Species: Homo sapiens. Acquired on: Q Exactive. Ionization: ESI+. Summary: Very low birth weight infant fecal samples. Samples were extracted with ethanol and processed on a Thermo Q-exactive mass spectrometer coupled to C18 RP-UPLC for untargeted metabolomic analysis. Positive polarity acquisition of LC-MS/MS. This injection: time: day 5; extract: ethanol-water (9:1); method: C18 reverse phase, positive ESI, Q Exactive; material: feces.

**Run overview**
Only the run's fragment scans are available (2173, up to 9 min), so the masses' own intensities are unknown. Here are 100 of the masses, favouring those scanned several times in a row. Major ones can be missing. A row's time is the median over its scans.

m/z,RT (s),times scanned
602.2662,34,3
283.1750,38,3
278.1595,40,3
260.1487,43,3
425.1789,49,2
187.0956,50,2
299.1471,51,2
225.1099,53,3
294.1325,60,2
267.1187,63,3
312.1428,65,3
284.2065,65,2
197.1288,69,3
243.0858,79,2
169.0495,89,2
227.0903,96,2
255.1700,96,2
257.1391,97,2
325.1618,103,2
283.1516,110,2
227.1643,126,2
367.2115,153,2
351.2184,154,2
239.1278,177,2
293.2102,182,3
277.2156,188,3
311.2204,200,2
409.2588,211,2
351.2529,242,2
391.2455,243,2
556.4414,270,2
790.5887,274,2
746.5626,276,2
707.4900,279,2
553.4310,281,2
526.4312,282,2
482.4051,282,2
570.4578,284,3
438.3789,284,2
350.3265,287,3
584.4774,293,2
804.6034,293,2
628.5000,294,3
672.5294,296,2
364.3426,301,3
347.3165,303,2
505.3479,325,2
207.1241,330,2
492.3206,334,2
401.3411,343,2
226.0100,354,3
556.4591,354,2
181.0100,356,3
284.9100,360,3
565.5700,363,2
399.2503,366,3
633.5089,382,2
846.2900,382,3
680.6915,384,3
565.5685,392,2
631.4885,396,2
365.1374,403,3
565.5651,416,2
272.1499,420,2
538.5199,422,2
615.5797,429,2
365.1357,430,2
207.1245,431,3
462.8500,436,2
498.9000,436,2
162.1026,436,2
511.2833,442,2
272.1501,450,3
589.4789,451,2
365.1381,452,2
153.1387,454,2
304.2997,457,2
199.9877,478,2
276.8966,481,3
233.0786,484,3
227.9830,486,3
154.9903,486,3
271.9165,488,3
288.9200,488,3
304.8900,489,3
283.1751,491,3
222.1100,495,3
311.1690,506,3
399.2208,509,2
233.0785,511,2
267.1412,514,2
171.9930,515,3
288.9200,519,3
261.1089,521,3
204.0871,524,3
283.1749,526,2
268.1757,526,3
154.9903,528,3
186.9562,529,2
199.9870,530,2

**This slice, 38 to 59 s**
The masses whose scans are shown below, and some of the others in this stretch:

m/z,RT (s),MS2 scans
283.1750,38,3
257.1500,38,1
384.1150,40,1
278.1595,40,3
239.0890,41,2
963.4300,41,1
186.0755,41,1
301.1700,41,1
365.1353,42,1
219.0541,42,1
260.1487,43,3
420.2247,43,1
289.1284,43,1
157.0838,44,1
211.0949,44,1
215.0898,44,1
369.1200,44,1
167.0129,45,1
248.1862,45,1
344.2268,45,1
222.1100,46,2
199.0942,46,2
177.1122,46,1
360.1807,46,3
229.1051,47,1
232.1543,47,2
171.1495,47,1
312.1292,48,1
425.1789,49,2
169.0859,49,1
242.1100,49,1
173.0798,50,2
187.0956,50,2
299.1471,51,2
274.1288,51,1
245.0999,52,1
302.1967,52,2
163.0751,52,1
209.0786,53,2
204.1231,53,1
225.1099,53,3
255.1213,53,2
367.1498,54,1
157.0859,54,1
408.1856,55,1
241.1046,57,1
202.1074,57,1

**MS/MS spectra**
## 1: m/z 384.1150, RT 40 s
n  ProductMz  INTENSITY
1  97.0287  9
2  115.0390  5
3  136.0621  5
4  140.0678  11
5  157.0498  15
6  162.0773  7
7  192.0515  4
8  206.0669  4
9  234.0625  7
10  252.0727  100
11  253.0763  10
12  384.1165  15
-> Formula C14H17N5O8, ion [M+H]+. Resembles S-N6-succinyladenosine (O=C(O)CC(Nc1ncnc2c1ncn2C1OC(CO)C(O)C1O)C(=O)O) but not peak for peak; possibly an isomer.

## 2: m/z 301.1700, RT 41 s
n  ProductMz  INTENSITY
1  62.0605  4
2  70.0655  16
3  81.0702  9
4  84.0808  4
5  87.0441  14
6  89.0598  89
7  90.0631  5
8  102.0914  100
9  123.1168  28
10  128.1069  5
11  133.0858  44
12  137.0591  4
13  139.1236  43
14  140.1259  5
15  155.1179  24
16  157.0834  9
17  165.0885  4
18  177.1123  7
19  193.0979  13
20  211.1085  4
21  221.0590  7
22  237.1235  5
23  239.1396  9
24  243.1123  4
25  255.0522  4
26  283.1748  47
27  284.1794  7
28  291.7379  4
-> By mass alone: 139.1236 C8H15N2+, 123.1168 C9H15+, 89.0598 C4H9O2+, 87.0441 C4H7O2+, 70.0655 C4H8N+.

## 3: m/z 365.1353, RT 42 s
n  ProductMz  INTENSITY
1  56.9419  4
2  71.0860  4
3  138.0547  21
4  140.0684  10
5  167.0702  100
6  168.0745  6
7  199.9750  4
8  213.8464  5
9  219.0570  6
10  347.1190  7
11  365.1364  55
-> Tentative composition C20H22NaO5+. This scan alone may not settle the call. (p = 0.77)

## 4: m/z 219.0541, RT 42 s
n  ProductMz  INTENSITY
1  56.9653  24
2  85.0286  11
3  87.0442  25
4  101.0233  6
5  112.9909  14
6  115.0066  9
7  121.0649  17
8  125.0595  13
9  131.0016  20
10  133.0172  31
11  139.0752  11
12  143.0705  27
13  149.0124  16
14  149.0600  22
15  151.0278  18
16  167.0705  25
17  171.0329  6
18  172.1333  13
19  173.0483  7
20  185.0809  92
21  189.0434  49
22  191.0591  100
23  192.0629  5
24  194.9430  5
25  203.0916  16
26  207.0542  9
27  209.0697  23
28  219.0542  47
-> Reads as calcium adduct ion (CaC7H15O5+). This scan alone may not settle the call. (p = 0.95)

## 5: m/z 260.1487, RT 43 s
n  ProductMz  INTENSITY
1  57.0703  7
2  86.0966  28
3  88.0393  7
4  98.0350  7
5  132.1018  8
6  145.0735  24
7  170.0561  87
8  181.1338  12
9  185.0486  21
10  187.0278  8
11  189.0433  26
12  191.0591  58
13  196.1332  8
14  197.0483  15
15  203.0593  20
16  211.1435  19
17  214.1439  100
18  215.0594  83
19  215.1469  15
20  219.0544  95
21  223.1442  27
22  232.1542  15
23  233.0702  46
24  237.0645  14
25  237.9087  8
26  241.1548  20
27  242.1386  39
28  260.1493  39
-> Losses from the precursor: H2O to 242.1386, CO to 232.1542, CH2O2 to 214.1439. Fragments: 242.1386 C12H20NO4+, 232.1542 C11H22NO4+, 214.1439 C11H20NO3+, 86.0966 C5H12N+. Likely formula C12H21NO5 ([M+H]+, ion C12H22NO5+). Much of the strong signal is not assigned to this ion.

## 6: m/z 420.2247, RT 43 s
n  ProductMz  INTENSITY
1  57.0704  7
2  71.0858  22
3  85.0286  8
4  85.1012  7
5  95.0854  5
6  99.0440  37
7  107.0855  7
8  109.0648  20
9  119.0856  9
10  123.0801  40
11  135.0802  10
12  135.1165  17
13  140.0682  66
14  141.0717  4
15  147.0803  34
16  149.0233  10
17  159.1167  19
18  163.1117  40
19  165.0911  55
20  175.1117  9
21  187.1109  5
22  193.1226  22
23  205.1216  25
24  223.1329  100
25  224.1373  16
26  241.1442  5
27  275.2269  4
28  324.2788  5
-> Peaks explained: 223.1329 C13H19O3+, 165.0911 C10H13O2+, 163.1117 C11H15O+, 147.0803 C10H11O+, 123.0801 C8H11O+, 99.0440 C5H7O2+. Likely formula C19H30O9 ([M+NH4]+, ion C19H34NO9+). (p = 0.93)

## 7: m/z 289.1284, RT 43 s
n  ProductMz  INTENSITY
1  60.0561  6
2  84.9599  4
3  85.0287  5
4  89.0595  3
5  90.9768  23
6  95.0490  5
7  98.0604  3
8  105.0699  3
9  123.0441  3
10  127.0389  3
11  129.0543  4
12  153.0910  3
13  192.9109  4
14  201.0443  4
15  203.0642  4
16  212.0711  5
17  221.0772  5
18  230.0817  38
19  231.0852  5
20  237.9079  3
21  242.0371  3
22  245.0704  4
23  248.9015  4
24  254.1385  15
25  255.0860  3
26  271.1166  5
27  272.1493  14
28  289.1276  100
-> Losses from the precursor: H2O to 271.1166. By mass alone: 105.0699 C8H9+, 89.0595 C4H9O2+, 85.0287 C4H5O2+.

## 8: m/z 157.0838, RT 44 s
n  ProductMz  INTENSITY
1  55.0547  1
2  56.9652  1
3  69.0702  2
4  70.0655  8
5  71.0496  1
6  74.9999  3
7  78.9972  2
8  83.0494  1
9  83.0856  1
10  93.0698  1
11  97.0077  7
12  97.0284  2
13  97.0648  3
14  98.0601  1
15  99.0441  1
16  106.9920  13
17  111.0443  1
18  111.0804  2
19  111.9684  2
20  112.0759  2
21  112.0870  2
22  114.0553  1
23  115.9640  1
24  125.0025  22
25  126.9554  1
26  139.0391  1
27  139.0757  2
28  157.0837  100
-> By mass alone: 114.0553 C5H8NO2+.

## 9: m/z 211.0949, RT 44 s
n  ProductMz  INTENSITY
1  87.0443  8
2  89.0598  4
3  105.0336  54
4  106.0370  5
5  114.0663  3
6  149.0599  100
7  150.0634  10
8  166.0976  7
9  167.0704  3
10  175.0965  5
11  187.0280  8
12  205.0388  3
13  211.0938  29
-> Fragment formulas: 149.0599 C9H9O2+, 105.0336 C7H5O+, 87.0443 C4H7O2+. [M+H]+ of C11H14O4; a weak lead is 2-(2-Hydroxyethoxy)ethyl benzoate, O=C(OCCOCCO)c1ccccc1 or something close to it. (p = 0.52). Class: Benzene and substituted derivatives.
Structure candidates for C11H14O4 [M+H]+, most likely first: 0.43 2-(2-Hydroxyethoxy)ethyl benzoate, O=C(OCCOCCO)c1ccccc1; 0.57 none of these

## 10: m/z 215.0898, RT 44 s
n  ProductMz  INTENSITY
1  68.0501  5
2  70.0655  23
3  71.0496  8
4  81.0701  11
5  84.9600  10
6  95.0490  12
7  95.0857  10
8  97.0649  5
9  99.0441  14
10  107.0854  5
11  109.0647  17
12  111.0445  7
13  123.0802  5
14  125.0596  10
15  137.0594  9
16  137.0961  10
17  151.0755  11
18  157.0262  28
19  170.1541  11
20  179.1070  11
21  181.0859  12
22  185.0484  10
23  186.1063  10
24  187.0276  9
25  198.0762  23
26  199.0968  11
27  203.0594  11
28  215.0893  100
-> By mass alone: 95.0857 C7H11+, 81.0701 C6H9+, 71.0496 C4H7O+, 70.0655 C4H8N+, 68.0501 C4H6N+.

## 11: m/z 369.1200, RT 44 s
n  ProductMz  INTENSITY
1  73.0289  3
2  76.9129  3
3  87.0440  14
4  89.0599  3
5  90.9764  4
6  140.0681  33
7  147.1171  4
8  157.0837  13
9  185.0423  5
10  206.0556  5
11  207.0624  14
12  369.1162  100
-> By mass alone: 147.1171 C11H15+, 89.0599 C4H9O2+, 87.0440 C4H7O2+, 73.0289 C3H5O2+.

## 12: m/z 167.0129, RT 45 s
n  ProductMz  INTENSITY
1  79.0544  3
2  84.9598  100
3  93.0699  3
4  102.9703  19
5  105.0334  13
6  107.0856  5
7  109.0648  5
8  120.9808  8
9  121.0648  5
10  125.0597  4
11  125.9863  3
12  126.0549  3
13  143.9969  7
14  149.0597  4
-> Likely inorganic or metal-containing ion. (p = 0.80)

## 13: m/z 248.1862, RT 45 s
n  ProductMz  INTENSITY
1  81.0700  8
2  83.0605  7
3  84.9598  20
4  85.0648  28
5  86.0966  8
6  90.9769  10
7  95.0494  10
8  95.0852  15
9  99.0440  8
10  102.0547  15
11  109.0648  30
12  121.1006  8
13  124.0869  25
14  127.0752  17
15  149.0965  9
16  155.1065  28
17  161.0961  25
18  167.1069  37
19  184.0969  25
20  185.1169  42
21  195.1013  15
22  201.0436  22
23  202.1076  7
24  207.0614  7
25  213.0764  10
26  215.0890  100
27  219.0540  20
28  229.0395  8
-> Assigned ions: 185.1169 C10H17O3+, 167.1069 C10H15O2+. Likely formula C12H22O4 ([M+NH4]+, ion C12H26NO4+).

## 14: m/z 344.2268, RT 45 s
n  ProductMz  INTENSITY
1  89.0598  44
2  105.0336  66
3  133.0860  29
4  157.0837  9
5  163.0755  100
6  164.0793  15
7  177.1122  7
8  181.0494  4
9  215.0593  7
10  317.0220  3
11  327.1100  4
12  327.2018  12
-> Losses from the precursor: NH3 to 327.2018. Assigned product ions: 163.0755 C10H11O2+, 105.0336 C7H5O+. Likely heptaethylene glycol, OCCOCCOCCOCCOCCOCCOCCO (C14H30O8, [M+NH4]+). (p = 0.88). Class: Organooxygen compounds.
Structure candidates for C14H30O8 [M+NH4]+, most likely first: 0.88 heptaethylene glycol, OCCOCCOCCOCCOCCOCCOCCO; 0.12 none of these

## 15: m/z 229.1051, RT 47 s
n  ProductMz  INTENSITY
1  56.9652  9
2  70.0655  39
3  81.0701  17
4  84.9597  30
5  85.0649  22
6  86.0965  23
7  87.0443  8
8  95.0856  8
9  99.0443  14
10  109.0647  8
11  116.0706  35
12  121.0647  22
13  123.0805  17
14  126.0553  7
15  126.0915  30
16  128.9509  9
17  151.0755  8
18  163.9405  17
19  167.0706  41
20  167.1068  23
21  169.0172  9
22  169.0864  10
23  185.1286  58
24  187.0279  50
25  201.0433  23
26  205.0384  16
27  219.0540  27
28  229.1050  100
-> By mass alone: 87.0443 C4H7O2+, 86.0965 C5H12N+, 70.0655 C4H8N+.

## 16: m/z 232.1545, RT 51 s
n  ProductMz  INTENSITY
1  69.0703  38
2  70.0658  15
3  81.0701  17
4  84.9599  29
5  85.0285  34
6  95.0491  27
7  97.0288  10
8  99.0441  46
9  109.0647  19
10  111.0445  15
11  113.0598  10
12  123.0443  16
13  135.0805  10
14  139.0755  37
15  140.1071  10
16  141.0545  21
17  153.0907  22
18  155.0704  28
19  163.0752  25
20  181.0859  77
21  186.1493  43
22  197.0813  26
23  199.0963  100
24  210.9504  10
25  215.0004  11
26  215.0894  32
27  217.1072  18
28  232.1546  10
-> Losses from the precursor: CH2O2 to 186.1493. Assigned ions: 186.1493 C10H20NO2+, 99.0441 C5H7O2+. Tentative composition C11H22NO4+. (p = 0.56)

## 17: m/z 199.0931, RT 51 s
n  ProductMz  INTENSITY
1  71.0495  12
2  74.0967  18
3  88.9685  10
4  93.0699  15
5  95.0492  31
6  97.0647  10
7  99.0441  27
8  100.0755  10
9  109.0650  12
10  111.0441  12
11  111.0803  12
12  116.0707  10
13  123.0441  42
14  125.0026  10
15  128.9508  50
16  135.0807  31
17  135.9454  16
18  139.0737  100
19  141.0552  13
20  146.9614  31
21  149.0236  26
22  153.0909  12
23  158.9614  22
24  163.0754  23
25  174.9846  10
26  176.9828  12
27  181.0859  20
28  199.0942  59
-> Tentative composition C8H16NaO4+. This ion alone may not settle the call.

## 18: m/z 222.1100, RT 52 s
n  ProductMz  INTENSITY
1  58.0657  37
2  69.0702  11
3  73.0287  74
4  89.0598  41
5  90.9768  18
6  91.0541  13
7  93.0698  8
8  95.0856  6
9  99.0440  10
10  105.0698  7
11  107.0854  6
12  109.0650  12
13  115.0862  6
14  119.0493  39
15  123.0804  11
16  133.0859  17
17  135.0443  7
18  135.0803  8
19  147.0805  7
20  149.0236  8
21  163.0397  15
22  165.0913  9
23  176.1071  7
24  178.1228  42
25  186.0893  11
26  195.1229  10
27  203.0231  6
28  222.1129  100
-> Losses from the precursor: 2 H2O to 186.0893. Likely formula C12H15NO3 ([M+H]+, ion C12H16NO3+). (p = 0.84)

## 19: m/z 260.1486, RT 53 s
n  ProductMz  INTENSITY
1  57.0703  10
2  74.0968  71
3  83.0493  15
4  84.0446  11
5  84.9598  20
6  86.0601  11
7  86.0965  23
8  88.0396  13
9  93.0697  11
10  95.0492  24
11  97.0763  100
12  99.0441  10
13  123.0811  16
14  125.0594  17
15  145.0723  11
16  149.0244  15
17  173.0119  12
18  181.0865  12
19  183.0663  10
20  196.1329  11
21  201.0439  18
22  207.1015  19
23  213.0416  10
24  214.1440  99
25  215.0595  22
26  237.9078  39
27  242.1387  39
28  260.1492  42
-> Losses from the precursor: H2O to 242.1387, CH2O2 to 214.1440, CH2O2 + H2O to 196.1329, C8H13NO5 to 57.0703. Fragments: 242.1387 C12H20NO4+, 214.1440 C11H20NO3+, 207.1015 C12H15O3+, 95.0492 C6H7O+, 86.0965 C5H12N+, 74.0968 C4H12N+. Likely formula C12H21NO5 ([M+H]+, ion C12H22NO5+). (p = 0.79)

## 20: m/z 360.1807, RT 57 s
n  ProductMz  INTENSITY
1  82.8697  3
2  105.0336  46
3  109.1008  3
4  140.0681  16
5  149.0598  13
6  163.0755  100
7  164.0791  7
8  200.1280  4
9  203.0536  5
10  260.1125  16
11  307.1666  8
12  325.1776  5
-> Fragment formulas: 163.0755 C10H11O2+, 149.0598 C9H9O2+, 105.0336 C7H5O+. Likely formula C20H22O5 ([M+NH4]+, ion C20H26NO5+). (p = 0.75). Class: Benzene and substituted derivatives.
Structure candidates for C20H22O5 [M+NH4]+, most likely first: 0.17 Di(propylene glycol) dibenzoate, CC(COCC(C)OC(=O)c1ccccc1)OC(=O)c1ccccc1; 0.12 2-(2-benzoyloxypropoxy)propyl benzoate, CC(COC(=O)c1ccccc1)OCC(C)OC(=O)c1ccccc1; 0.09 3-(3-benzoyloxypropoxy)propyl benzoate, O=C(OCCCOCCCOC(=O)c1ccccc1)c1ccccc1; 0.06 2-(1-benzoyloxypropan-2-yloxy)propyl benzoate, CC(COC(=O)c1ccccc1)OC(C)COC(=O)c1ccccc1; 0.04 1-(1-benzoyloxypropoxy)propyl benzoate, CCC(OC(=O)c1ccccc1)OC(CC)OC(=O)c1ccccc1; 0.52 none of these

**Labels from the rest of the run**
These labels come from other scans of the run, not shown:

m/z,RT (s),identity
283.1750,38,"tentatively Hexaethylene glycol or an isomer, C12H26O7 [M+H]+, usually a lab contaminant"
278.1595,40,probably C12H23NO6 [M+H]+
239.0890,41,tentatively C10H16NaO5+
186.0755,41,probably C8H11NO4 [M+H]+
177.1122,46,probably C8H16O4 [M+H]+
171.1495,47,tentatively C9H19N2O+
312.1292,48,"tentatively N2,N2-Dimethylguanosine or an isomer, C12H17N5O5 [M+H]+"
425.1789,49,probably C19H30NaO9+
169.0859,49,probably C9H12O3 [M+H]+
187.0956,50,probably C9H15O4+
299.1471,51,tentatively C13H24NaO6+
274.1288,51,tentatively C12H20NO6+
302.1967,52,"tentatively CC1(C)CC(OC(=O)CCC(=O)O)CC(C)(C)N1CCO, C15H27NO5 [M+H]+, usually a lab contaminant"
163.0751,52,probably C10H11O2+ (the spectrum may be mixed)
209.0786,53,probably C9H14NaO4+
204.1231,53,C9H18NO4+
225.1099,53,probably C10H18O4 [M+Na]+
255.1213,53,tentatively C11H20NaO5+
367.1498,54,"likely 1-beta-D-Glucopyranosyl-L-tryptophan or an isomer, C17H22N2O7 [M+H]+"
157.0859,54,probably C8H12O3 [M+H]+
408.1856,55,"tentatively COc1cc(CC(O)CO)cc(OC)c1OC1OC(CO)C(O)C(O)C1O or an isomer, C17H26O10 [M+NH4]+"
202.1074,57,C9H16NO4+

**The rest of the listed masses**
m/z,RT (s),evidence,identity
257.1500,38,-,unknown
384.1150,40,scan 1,"tentatively S-N6-succinyladenosine or an isomer, C14H17N5O8 [M+H]+"
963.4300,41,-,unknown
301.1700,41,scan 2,unknown
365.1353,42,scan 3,tentatively C20H22NaO5+
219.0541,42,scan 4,probably a calcium adduct ion
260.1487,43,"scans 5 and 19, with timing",probably [M+H-H2O]+ of the molecule that gives 278.1595 (C12H23NO6)
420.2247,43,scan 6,probably C19H30O9 [M+NH4]+
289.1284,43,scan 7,unknown
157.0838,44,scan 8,unknown
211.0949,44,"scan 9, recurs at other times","tentatively 2-(2-Hydroxyethoxy)ethyl benzoate or an isomer, C11H14O4 [M+H]+, usually a lab contaminant (perhaps background, or a peak's tail)"
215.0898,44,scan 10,unknown
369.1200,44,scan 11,unknown
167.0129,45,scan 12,probably an inorganic or metal-containing ion
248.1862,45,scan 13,probably C12H22O4 [M+NH4]+
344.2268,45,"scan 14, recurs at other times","likely heptaethylene glycol, C14H30O8 [M+NH4]+, usually a lab contaminant (perhaps background, or a peak's tail)"
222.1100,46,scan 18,probably C12H15NO3 [M+H]+
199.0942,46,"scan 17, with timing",probably [M+Na]+ of the molecule that gives 177.1122 (C8H16O4)
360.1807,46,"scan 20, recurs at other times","probably C20H22O5 [M+NH4]+ (perhaps background, or a peak's tail)"
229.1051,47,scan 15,unknown
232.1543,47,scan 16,tentatively C11H22NO4+
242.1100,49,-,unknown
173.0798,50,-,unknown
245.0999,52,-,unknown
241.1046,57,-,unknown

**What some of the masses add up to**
- At 40 s, 2 masses probably come from one molecule, C12H23NO6: 278.1595 [M+H]+ and 260.1487 [M+H-H2O]+.
- At 46 s, 2 masses probably come from one molecule, C8H16O4: 177.1122 [M+H]+ and 199.0942 [M+Na]+.